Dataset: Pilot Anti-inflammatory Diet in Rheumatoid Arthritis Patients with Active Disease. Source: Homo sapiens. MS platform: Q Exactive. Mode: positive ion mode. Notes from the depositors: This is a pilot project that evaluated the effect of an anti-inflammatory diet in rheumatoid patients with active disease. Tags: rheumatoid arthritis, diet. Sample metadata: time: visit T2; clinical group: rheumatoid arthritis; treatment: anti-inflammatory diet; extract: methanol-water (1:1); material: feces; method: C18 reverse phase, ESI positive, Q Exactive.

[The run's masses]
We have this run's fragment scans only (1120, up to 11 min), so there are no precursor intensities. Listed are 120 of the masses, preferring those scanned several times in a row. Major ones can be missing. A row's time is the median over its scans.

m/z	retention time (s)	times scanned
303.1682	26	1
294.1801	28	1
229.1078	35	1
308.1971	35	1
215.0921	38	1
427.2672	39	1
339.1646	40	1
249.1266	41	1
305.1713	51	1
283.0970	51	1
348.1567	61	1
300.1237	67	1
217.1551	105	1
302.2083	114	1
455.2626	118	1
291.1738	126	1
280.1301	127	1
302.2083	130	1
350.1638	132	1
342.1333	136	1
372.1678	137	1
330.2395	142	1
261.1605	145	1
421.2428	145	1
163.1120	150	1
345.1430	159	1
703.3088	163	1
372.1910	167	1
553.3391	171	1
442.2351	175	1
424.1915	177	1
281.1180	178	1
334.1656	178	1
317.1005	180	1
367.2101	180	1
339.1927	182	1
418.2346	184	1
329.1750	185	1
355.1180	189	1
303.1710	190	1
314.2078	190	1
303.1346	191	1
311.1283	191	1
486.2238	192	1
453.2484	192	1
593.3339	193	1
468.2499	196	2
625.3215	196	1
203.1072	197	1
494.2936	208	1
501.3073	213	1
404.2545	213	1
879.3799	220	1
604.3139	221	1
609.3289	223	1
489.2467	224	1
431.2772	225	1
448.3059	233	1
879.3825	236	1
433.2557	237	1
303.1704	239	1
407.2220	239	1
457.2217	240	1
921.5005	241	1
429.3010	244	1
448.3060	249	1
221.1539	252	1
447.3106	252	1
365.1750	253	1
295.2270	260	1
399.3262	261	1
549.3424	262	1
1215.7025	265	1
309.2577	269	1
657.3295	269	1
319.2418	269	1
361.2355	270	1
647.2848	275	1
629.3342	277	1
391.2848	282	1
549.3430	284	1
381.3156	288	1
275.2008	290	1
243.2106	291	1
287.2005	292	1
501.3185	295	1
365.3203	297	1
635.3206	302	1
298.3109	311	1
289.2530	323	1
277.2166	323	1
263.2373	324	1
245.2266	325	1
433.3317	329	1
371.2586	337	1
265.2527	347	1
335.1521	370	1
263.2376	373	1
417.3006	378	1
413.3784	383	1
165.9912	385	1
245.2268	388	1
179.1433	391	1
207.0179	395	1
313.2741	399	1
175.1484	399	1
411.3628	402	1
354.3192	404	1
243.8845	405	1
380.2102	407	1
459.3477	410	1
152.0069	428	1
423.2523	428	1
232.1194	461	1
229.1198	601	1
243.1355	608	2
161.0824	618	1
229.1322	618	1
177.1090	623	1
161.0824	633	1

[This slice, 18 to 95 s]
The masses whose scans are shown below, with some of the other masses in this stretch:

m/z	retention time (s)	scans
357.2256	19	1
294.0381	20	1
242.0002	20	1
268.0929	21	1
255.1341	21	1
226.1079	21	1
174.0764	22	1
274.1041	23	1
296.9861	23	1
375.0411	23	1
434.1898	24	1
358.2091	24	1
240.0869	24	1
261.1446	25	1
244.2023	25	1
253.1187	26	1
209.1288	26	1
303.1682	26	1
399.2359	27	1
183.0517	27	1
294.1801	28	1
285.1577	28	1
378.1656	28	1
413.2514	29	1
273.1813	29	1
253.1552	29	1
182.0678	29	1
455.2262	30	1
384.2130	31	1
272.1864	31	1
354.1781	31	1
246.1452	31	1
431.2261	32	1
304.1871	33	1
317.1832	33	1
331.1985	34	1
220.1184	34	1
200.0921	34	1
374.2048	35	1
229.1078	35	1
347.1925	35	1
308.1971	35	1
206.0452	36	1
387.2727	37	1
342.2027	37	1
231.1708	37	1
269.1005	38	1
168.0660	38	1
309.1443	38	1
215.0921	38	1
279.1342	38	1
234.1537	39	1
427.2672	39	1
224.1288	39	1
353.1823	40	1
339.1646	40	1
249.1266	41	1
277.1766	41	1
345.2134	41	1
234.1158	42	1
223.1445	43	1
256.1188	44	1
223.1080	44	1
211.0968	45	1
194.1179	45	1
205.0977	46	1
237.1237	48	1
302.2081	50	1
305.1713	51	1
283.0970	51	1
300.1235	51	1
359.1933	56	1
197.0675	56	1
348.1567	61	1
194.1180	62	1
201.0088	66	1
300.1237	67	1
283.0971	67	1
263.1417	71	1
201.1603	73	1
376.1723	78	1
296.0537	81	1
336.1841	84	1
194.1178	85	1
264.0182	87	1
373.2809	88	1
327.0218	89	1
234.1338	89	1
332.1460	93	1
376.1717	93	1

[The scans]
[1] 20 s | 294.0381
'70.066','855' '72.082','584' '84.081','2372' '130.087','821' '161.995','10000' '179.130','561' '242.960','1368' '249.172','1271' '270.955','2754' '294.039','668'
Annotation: Neutral losses: C5H8O4 to 161.995. Small ions: 130.087 C6H12NO2+, 84.081 C5H10N+, 70.066 C4H8N+. Tentative formulas, best first: C9H13NO8P+, score 0.17; C10H13ClNO7+, score 0.10.

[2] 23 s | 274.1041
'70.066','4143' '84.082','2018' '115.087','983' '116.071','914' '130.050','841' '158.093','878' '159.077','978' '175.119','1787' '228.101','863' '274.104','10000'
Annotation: Ion formula probably C10H16N3O6+. A better scan would help confirm this.
Peak assignments: 70.066 C4H8N+ | 84.082 C5H10N+ loss of C5H6N2O6 | 115.087 C5H11N2O+ loss of C5H5NO5 | 116.071 C5H10NO2+ loss of C5H6N2O4 | 130.050 C5H8NO3+ loss of C5H8N2O3 | 158.093 C6H12N3O2+ loss of C4H4O4 | 159.077 C6H11N2O3+ loss of C4H5NO3 | 274.104 C10H16N3O6+ (precursor)

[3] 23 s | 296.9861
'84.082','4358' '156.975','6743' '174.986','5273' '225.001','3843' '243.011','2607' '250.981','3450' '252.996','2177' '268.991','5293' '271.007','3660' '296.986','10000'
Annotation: Neutral losses: CO to 268.991, CO2 to 252.996, CH2O2 to 250.981. Small ions: 84.082 C5H10N+. Tentative formulas, best first: C9H11Cl2N2O3S+, score 0.18; C7H11N2O5P2S+, score 0.10.

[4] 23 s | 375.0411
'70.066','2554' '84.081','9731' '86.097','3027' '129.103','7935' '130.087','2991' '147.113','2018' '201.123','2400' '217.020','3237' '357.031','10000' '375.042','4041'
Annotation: Neutral losses: H2O to 357.031. Small ions: 147.113 C6H15N2O2+, 130.087 C6H12NO2+, 129.103 C6H13N2O+, 86.097 C5H12N+, 84.081 C5H10N+, 70.066 C4H8N+. Tentative formulas, best first: C14H16ClN2O6S+, score 0.29.

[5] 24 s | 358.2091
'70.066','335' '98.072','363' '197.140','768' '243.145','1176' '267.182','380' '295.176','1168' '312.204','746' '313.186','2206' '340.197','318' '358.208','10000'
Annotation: Ion formula probably C15H28N5O5+.
Peak assignments: 70.066 C4H8N+ | 98.072 C4H8N3+ | 197.140 C9H17N4O+ loss of C6H11NO4 | 243.145 C10H19N4O3+ loss of C5H9NO2 | 267.182 C13H23N4O2+ loss of C2H5NO3 | 295.176 C14H23N4O3+ loss of CH5NO2 | 312.204 C14H26N5O3+ loss of CH2O2 | 358.208 C15H28N5O5+ (precursor)

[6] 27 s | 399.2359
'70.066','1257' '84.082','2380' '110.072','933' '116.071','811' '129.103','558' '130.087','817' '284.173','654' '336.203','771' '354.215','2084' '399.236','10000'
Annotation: Ion formula probably C17H31N6O5+. Another ion of the same compound would help confirm this.
Peak assignments: 70.066 C4H8N+ | 84.082 C5H10N+ | 110.072 C5H8N3+ | 116.071 C5H10NO2+ | 129.103 C6H13N2O+ | 130.087 C6H12NO2+ | 284.173 C12H22N5O3+ loss of C5H9NO2 | 336.203 C16H26N5O3+ loss of CH5NO2 | 354.215 C16H28N5O4+ loss of CH3NO | 399.236 C17H31N6O5+ (precursor)

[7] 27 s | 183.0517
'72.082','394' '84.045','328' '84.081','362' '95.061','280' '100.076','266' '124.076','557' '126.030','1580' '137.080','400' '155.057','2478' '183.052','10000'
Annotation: Tentatively 1-methyluric acid, Cn1c(=O)[nH]c2[nH]c(=O)[nH]c2c1=O or a related isomer (C6H6N4O3, [M+H]+).
Ranked candidates for C6H6N4O3 [M+H]+: 1-methyluric acid, Cn1c(=O)[nH]c2[nH]c(=O)[nH]c2c1=O 47% | CN1C(=O)NC(=N)C(=NC=O)C1=O 5% | not listed 48%
Peak assignments: 84.045 C4H6NO+ loss of C2HN3O2 | 95.061 C5H7N2+ loss of CN2O3 | 126.030 C4H4N3O2+ loss of C2H3NO | 155.057 C5H7N4O2+ loss of CO | 183.052 C6H7N4O3+ (precursor)

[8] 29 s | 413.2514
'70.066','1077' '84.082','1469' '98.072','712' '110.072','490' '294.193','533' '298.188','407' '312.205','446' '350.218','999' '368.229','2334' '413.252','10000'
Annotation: Tentative formulas, best first: C18H33N6O5+, score 0.79. Top candidate: [M+H]+ of C18H32N6O5. If C18H33N6O5+: peaks explained: 368.229 C17H30N5O4+, 350.218 C17H28N5O3+, 312.205 C14H26N5O3+, 298.188 C13H24N5O3+, 294.193 C14H24N5O2+, 110.072 C5H8N3+, 98.072 C4H8N3+, 84.082 C5H10N+, 70.066 C4H8N+.

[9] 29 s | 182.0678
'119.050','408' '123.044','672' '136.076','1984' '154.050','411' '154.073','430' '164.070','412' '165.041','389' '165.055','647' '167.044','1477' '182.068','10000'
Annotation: Ion C6H8N5O2+, likely [M+H]+ of C6H7N5O2; structure open.

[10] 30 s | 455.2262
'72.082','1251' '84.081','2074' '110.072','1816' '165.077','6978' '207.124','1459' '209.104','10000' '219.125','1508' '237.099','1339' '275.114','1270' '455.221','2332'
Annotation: Small ions: 110.072 C5H8N3+, 84.081 C5H10N+, 72.082 C4H10N+.

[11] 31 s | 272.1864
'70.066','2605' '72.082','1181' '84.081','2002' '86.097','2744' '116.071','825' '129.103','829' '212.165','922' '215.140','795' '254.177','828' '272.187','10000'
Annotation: Ion formula probably C14H26NO4+. Class: Carboxylic acids and derivatives.
Peak assignments: 70.066 C4H8N+ | 72.082 C4H10N+ | 84.081 C5H10N+ loss of C9H16O4 | 86.097 C5H12N+ loss of C9H14O4 | 116.071 C5H10NO2+ loss of C9H16O2 | 212.165 C12H22NO2+ loss of C2H4O2 | 254.177 C14H24NO3+ loss of H2O | 272.187 C14H26NO4+ (precursor)

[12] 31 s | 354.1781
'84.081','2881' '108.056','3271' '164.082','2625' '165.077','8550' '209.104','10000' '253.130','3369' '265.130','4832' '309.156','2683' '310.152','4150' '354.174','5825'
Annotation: Tentative formulas, best first: C15H24N5O5+, score 0.71. Top candidate: [M+H]+ of C15H23N5O5. If C15H24N5O5+: fragments: 310.152 C13H20N5O4+, 309.156 C14H21N4O4+, 265.130 C12H17N4O3+, 253.130 C11H17N4O3+, 209.104 C9H13N4O2+, 165.077 C7H9N4O+, 164.082 C8H10N3O+, 108.056 C5H6N3+, 84.081 C5H10N+.

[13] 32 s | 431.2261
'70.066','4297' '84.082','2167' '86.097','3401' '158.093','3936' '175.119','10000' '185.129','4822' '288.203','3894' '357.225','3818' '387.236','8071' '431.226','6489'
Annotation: Small ions: 158.093 C6H12N3O2+, 86.097 C5H12N+, 84.082 C5H10N+, 70.066 C4H8N+. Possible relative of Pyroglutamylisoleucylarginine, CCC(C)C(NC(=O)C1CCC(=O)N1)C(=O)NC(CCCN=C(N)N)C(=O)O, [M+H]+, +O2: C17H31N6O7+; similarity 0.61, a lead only.

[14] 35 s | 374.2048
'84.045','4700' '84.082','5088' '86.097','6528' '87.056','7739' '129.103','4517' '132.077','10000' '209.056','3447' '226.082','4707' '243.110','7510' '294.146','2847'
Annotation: Tentatively Asn-Gln-Ile, CCC(C)C(NC(=O)C(CCC(N)=O)NC(=O)C(N)CC(N)=O)C(=O)O or a related isomer (C15H27N5O6, [M+H]+). Class: Polypeptides.
Ranked candidates for C15H27N5O6 [M+H]+: Asn-Gln-Ile, CCC(C)C(NC(=O)C(CCC(N)=O)NC(=O)C(N)CC(N)=O)C(=O)O 20% | Asn-Gln-Leu, CC(C)CC(NC(=O)C(CCC(N)=O)NC(=O)C(N)CC(N)=O)C(=O)O 11% | not listed 69%
Peak assignments: 84.045 C4H6NO+ | 84.082 C5H10N+ | 86.097 C5H12N+ | 87.056 C3H7N2O+ | 129.103 C6H13N2O+ | 132.077 C4H10N3O2+ | 226.082 C9H12N3O4+ loss of C6H16N2O2 | 243.110 C9H15N4O4+ loss of C6H13NO2 | 294.146 C14H20N3O4+

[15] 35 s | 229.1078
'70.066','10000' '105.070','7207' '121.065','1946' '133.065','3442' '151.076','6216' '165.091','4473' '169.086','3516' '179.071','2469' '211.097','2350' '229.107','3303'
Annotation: Neutral losses: H2O to 211.097, C2H4O2 to 169.086, CH2O2 + H2O to 165.091. Small ions: 121.065 C8H9O+, 105.070 C8H9+, 70.066 C4H8N+.

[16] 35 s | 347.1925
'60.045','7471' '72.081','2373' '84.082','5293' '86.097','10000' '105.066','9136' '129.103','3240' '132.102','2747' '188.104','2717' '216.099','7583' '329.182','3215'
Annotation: Tentatively Ser-Gln-Ile, CCC(C)C(NC(=O)C(CCC(N)=O)NC(=O)C(N)CO)C(=O)O or a related isomer (C14H26N4O6, [M+H]+). Class: Carboxylic acids and derivatives.
Ranked candidates for C14H26N4O6 [M+H]+: Ser-Gln-Ile, CCC(C)C(NC(=O)C(CCC(N)=O)NC(=O)C(N)CO)C(=O)O 13% | Ser-Gln-Leu, CC(C)CC(NC(=O)C(CCC(N)=O)NC(=O)C(N)CO)C(=O)O 10% | not listed 77%
Peak assignments: 60.045 C2H6NO+ | 72.081 C4H10N+ | 84.082 C5H10N+ | 86.097 C5H12N+ | 105.066 C3H9N2O2+ | 129.103 C6H13N2O+ | 132.102 C6H14NO2+ | 188.104 C7H14N3O3+ loss of C7H13NO3 | 216.099 C8H14N3O4+ loss of C6H13NO2

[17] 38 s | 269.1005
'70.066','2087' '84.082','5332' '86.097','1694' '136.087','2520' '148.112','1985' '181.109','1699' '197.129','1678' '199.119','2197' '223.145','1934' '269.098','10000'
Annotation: Small ions: 148.112 C10H14N+, 136.087 C7H10N3+, 86.097 C5H12N+, 84.082 C5H10N+, 70.066 C4H8N+.

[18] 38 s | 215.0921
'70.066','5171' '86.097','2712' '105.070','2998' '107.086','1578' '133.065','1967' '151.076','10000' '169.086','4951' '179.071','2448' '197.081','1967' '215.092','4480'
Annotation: Neutral losses: H2O to 197.081, 2 H2O to 179.071, CH2O2 + H2O to 151.076. Small ions: 107.086 C8H11+, 105.070 C8H9+, 70.066 C4H8N+.

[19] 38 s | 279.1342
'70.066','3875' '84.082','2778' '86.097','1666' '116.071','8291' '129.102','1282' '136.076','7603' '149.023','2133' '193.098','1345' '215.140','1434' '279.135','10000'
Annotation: Tentatively tyrosyl-proline, NC(Cc1ccc(O)cc1)C(=O)N1CCCC1C(=O)O or a related isomer (C14H18N2O4, [M+H]+). Class: Carboxylic acids and derivatives.
Peak assignments: 70.066 C4H8N+ | 84.082 C5H10N+ loss of C9H9NO4 | 86.097 C5H12N+ loss of C9H7NO4 | 116.071 C5H10NO2+ loss of C9H9NO2 | 129.102 C6H13N2O+ loss of C8H6O3 | 136.076 C8H10NO+ loss of C6H9NO3 | 149.023 C8H5O3+ loss of C6H14N2O | 193.098 C10H13N2O2+ loss of C4H6O2 | 279.135 C14H19N2O4+ (precursor)

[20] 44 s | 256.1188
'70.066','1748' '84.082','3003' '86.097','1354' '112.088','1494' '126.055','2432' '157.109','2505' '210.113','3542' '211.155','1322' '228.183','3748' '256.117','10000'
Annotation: Neutral losses: CH2O2 to 210.113. Small ions: 126.055 C6H8NO2+, 112.088 C5H10N3+, 86.097 C5H12N+, 84.082 C5H10N+, 70.066 C4H8N+.

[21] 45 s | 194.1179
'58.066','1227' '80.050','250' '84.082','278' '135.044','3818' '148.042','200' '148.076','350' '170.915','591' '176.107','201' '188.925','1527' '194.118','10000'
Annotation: [M]+ of C11H16NO2; best candidate, uncertain: (4-carboxyphenyl)methyl-trimethylazanium, C[N+](C)(C)Cc1ccc(C(=O)O)cc1.
Ranked candidates for C11H16NO2 [M]+: (4-carboxyphenyl)methyl-trimethylazanium, C[N+](C)(C)Cc1ccc(C(=O)O)cc1 65% | (3-carboxyphenyl)methyl-trimethylazanium, C[N+](C)(C)Cc1cccc(C(=O)O)c1 3% | not listed 32%
Peak assignments: 58.066 C3H8N+ loss of C8H8O2 | 80.050 C5H6N+ loss of C6H10O2 | 84.082 C5H10N+ loss of C6H6O2 | 135.044 C8H7O2+ loss of C3H9N | 148.076 C9H10NO+ loss of C2H6O | 176.107 C11H14NO+ loss of H2O | 194.118 C11H16NO2+ (precursor)

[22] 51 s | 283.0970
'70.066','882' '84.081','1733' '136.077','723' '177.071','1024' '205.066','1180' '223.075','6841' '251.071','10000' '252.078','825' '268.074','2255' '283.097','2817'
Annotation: Neutral losses: CH4O to 251.071, C2H4O2 to 223.075. Small ions: 136.077 C8H10NO+, 84.081 C5H10N+, 70.066 C4H8N+.

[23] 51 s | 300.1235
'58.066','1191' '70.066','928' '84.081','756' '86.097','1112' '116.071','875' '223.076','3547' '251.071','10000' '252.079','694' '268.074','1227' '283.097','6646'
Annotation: The ion is C17H18NO4+.
Peak assignments: 58.066 C3H8N+ | 70.066 C4H8N+ | 84.081 C5H10N+ | 86.097 C5H12N+ | 116.071 C5H10NO2+ loss of C12H8O2 | 223.076 C15H11O2+ loss of C2H7NO2 | 251.071 C16H11O3+ | 268.074 C16H12O4+• | 283.097 C17H15O4+ loss of NH3

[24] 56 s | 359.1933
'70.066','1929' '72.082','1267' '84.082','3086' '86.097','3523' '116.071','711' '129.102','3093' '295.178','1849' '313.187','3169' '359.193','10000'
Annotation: Neutral losses: CH2O2 + H2O to 295.178. Small ions: 129.102 C6H13N2O+, 116.071 C5H10NO2+, 86.097 C5H12N+, 84.082 C5H10N+.

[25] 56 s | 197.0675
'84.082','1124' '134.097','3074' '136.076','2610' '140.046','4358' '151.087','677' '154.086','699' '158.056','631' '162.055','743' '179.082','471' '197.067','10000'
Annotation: Ion C7H9N4O3+, likely [M+H]+ of C7H8N4O3; structure open.

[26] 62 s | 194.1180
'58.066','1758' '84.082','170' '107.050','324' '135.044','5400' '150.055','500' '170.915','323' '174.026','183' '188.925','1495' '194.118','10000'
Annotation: [M]+ of C11H16NO2; best candidate, uncertain: (4-carboxyphenyl)methyl-trimethylazanium, C[N+](C)(C)Cc1ccc(C(=O)O)cc1. Class: Benzene and substituted derivatives.
Ranked candidates for C11H16NO2 [M]+: (4-carboxyphenyl)methyl-trimethylazanium, C[N+](C)(C)Cc1ccc(C(=O)O)cc1 67% | (3-carboxyphenyl)methyl-trimethylazanium, C[N+](C)(C)Cc1cccc(C(=O)O)c1 3% | not listed 30%
Peak assignments: 58.066 C3H8N+ loss of C8H8O2 | 107.050 C7H7O+ loss of C4H9NO | 135.044 C8H7O2+ loss of C3H9N | 150.055 C8H8NO2+ loss of C3H8 | 194.118 C11H16NO2+ (precursor)

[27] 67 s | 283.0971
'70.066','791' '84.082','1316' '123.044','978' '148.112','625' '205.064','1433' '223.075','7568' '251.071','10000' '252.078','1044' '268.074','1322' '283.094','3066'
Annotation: Neutral losses: CH4O to 251.071, C2H4O2 to 223.075. Small ions: 123.044 C7H7O2+, 84.082 C5H10N+, 70.066 C4H8N+.

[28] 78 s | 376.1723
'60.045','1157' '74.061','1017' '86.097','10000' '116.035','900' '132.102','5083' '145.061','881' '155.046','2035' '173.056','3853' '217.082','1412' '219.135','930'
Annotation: Ion formula probably C15H26N3O8+.
Ranked candidates for C15H25N3O8 [M+H]+: Glu-Asp-Ile, CCC(C)C(NC(=O)C(CC(=O)O)NC(=O)C(N)CCC(=O)O)C(=O)O 9% | Asp-Glu-Ile, CCC(C)C(NC(=O)C(CCC(=O)O)NC(=O)C(N)CC(=O)O)C(=O)O 7% | CCC(C)C(NC(=O)C(CC(=O)O)NC(=O)CNC(=O)C(C)O)C(=O)O (in silico) 4% | not listed 80%
Peak assignments: 60.045 C2H6NO+ | 74.061 C3H8NO+ | 86.097 C5H12N+ | 116.035 C4H6NO3+ | 132.102 C6H14NO2+ | 145.061 C5H9N2O3+ | 155.046 C6H7N2O3+ | 173.056 C6H9N2O4+ | 217.082 C8H13N2O5+ loss of C7H13NO3 | 219.135 C9H19N2O4+ loss of C6H7NO4

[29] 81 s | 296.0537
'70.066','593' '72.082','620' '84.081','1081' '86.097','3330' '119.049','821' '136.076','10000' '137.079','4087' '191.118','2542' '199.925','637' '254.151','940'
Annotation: Ion formula probably C14H11NNaO5+. Another ion of the same compound would help confirm this.

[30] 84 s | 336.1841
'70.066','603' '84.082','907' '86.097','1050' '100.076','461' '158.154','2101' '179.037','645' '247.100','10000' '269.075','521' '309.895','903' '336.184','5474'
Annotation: C18H26ClN3O, seen as [M+H]+. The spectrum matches Hydroxychloroquine, CCN(CCO)CCCC(C)Nc1ccnc2cc(Cl)ccc12 (MSI level 2). Class: Quinolines and derivatives.
Peak assignments: 86.097 C5H12N+ | 158.154 C9H20NO+ loss of C9H7ClN2 | 179.037 C9H8ClN2+ loss of C9H19NO | 247.100 C14H16ClN2+ loss of C4H11NO | 336.184 C18H27ClN3O+ (precursor)

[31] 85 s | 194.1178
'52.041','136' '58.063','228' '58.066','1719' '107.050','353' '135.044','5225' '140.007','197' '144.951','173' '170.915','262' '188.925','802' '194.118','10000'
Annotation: [M]+ of C11H16NO2; best candidate, uncertain: (4-carboxyphenyl)methyl-trimethylazanium, C[N+](C)(C)Cc1ccc(C(=O)O)cc1.
Ranked candidates for C11H16NO2 [M]+: (4-carboxyphenyl)methyl-trimethylazanium, C[N+](C)(C)Cc1ccc(C(=O)O)cc1 64% | (3-carboxyphenyl)methyl-trimethylazanium, C[N+](C)(C)Cc1cccc(C(=O)O)c1 3% | not listed 33%
Peak assignments: 58.066 C3H8N+ loss of C8H8O2 | 107.050 C7H7O+ loss of C4H9NO | 135.044 C8H7O2+ loss of C3H9N | 194.118 C11H16NO2+ (precursor)

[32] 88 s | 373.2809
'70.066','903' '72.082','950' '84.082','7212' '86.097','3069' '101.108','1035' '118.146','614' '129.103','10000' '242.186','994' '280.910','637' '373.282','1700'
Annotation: Tentatively Leu-Lys-Leu, CC(C)CC(N)C(=O)NC(CCCCN)C(=O)NC(CC(C)C)C(=O)O or a related isomer (C18H36N4O4, [M+H]+). Class: Polypeptides.
Peak assignments: 70.066 C4H8N+ | 72.082 C4H10N+ | 84.082 C5H10N+ | 86.097 C5H12N+ | 101.108 C5H13N2+ | 129.103 C6H13N2O+ | 373.282 C18H37N4O4+ (precursor)

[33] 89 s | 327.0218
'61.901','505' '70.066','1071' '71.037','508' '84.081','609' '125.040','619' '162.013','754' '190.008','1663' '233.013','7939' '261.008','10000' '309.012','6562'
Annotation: [M+H]+ of C11H10N4O4S2; best candidate, uncertain: Hirudonucleodisulfide b, CSc1c(C(O)CO)sc2nc3[nH]c(=O)[nH]c(=O)c3nc12. Class: Pteridines and derivatives.
Ranked candidates for C11H10N4O4S2 [M+H]+: Hirudonucleodisulfide b, CSc1c(C(O)CO)sc2nc3[nH]c(=O)[nH]c(=O)c3nc12 68% | not listed 32%
Peak assignments: 162.013 C7H4N3S+ loss of C4H7NO4S | 233.013 C9H5N4O2S+ loss of C2H6O2S | 309.012 C11H9N4O3S2+ loss of H2O

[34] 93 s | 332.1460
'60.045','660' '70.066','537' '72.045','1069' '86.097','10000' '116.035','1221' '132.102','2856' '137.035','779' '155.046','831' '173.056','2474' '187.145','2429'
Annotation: Tentative formulas, best first: C13H22N3O7+, score 0.67. Top candidate: [M+H]+ of C13H21N3O7. If C13H22N3O7+: fragments: 187.145 C9H19N2O2+, 173.056 C6H9N2O4+, 155.046 C6H7N2O3+, 137.035 C6H5N2O2+, 132.102 C6H14NO2+, 116.035 C4H6NO3+, 86.097 C5H12N+, 72.045 C3H6NO+, 70.066 C4H8N+, 60.045 C2H6NO+.

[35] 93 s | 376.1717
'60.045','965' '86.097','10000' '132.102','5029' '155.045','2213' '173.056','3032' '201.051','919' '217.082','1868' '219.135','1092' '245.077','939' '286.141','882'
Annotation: Ion C15H26N3O8+, likely [M+H]+ of C15H25N3O8; structure open.
Ranked candidates for C15H25N3O8 [M+H]+: Glu-Asp-Ile, CCC(C)C(NC(=O)C(CC(=O)O)NC(=O)C(N)CCC(=O)O)C(=O)O 13% | Asp-Glu-Ile, CCC(C)C(NC(=O)C(CCC(=O)O)NC(=O)C(N)CC(=O)O)C(=O)O 7% | CCC(C)C(NC(=O)C(CC(=O)O)NC(=O)CNC(=O)C(C)O)C(=O)O (in silico) 4% | CC(C)CC(NC(=O)C(CC(C(=O)O)C(=O)O)NC(=O)C(C)N)C(=O)O (in silico) 3% | not listed 73%
Peak assignments: 60.045 C2H6NO+ | 86.097 C5H12N+ | 132.102 C6H14NO2+ | 155.045 C6H7N2O3+ | 173.056 C6H9N2O4+ | 201.051 C7H9N2O5+ loss of C8H17NO3 | 217.082 C8H13N2O5+ loss of C7H13NO3 | 219.135 C9H19N2O4+ loss of C6H7NO4 | 245.077 C9H13N2O6+ loss of C6H13NO2 | 286.141 C12H20N3O5+ loss of C3H6O3

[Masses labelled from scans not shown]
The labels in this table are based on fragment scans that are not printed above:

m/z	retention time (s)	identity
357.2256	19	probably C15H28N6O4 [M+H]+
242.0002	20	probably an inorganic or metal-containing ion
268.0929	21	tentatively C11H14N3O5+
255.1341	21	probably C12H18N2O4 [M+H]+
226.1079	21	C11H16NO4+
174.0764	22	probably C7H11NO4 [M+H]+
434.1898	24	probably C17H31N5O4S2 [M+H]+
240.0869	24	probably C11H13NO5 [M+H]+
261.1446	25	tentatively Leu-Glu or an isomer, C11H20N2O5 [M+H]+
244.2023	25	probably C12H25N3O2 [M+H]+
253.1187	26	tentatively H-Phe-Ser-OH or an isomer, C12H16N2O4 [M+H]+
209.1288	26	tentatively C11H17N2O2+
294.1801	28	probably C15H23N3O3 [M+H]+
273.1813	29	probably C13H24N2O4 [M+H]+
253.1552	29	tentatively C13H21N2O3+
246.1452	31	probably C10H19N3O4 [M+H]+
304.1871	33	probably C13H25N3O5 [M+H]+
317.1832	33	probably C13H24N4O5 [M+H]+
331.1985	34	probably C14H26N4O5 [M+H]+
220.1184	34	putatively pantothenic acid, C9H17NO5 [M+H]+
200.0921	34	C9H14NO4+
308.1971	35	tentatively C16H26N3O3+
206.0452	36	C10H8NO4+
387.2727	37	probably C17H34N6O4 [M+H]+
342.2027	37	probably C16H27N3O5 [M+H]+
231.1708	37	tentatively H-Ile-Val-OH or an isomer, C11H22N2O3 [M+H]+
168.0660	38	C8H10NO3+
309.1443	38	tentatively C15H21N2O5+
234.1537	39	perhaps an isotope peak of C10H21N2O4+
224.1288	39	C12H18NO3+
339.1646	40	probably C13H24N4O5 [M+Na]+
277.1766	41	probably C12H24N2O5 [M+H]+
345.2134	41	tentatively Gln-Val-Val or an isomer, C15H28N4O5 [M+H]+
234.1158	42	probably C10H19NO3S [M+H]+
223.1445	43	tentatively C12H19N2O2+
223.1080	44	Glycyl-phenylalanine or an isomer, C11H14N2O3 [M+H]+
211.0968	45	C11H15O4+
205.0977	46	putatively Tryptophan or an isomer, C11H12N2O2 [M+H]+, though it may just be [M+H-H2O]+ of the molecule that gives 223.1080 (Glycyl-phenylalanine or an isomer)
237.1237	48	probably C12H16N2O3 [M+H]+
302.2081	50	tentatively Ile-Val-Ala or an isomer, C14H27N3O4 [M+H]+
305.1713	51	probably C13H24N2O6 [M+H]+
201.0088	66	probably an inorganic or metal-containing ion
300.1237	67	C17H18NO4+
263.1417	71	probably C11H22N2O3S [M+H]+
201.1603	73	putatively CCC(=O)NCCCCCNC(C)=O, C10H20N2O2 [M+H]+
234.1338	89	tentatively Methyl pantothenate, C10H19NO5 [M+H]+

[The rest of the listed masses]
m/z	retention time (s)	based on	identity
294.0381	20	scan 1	unassigned
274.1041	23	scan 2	tentatively C10H16N3O6+
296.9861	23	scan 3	unassigned
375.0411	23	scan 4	unassigned
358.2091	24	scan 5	tentatively C15H28N5O5+
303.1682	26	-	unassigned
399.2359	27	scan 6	tentatively C17H31N6O5+
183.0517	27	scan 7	tentatively 1-methyluric acid or an isomer, C6H6N4O3 [M+H]+
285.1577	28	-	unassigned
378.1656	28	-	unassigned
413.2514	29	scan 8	unassigned
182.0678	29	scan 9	probably C6H7N5O2 [M+H]+
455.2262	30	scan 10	unassigned
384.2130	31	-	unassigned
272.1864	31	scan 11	tentatively C14H26NO4+
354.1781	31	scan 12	unassigned
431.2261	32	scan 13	unassigned
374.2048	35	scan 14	tentatively Asn-Gln-Ile or an isomer, C15H27N5O6 [M+H]+
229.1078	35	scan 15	unassigned
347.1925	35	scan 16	tentatively Ser-Gln-Ile or an isomer, C14H26N4O6 [M+H]+
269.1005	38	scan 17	unassigned
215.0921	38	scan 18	unassigned
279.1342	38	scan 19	tentatively tyrosyl-proline or an isomer, C14H18N2O4 [M+H]+
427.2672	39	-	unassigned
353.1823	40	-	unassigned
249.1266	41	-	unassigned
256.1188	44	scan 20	unassigned
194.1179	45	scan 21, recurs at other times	tentatively (4-carboxyphenyl)methyl-trimethylazanium, C11H16NO2 [M]+, usually a lab contaminant (perhaps background, or a peak's tail)
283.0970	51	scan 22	unassigned
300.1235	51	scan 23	C17H18NO4+
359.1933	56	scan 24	unassigned
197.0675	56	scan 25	probably C7H8N4O3 [M+H]+
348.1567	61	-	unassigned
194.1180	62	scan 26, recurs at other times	tentatively (4-carboxyphenyl)methyl-trimethylazanium, C11H16NO2 [M]+, usually a lab contaminant (perhaps background, or a peak's tail)
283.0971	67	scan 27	unassigned
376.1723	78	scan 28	tentatively C15H26N3O8+
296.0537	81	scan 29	tentatively C14H11NNaO5+
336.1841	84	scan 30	putatively Hydroxychloroquine, C18H26ClN3O [M+H]+
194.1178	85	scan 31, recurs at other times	tentatively (4-carboxyphenyl)methyl-trimethylazanium, C11H16NO2 [M]+, usually a lab contaminant (perhaps background, or a peak's tail)
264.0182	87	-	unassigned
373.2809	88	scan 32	tentatively Leu-Lys-Leu or an isomer, C18H36N4O4 [M+H]+
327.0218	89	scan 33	tentatively Hirudonucleodisulfide b, C11H10N4O4S2 [M+H]+
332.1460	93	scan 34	unassigned
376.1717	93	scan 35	probably C15H25N3O8 [M+H]+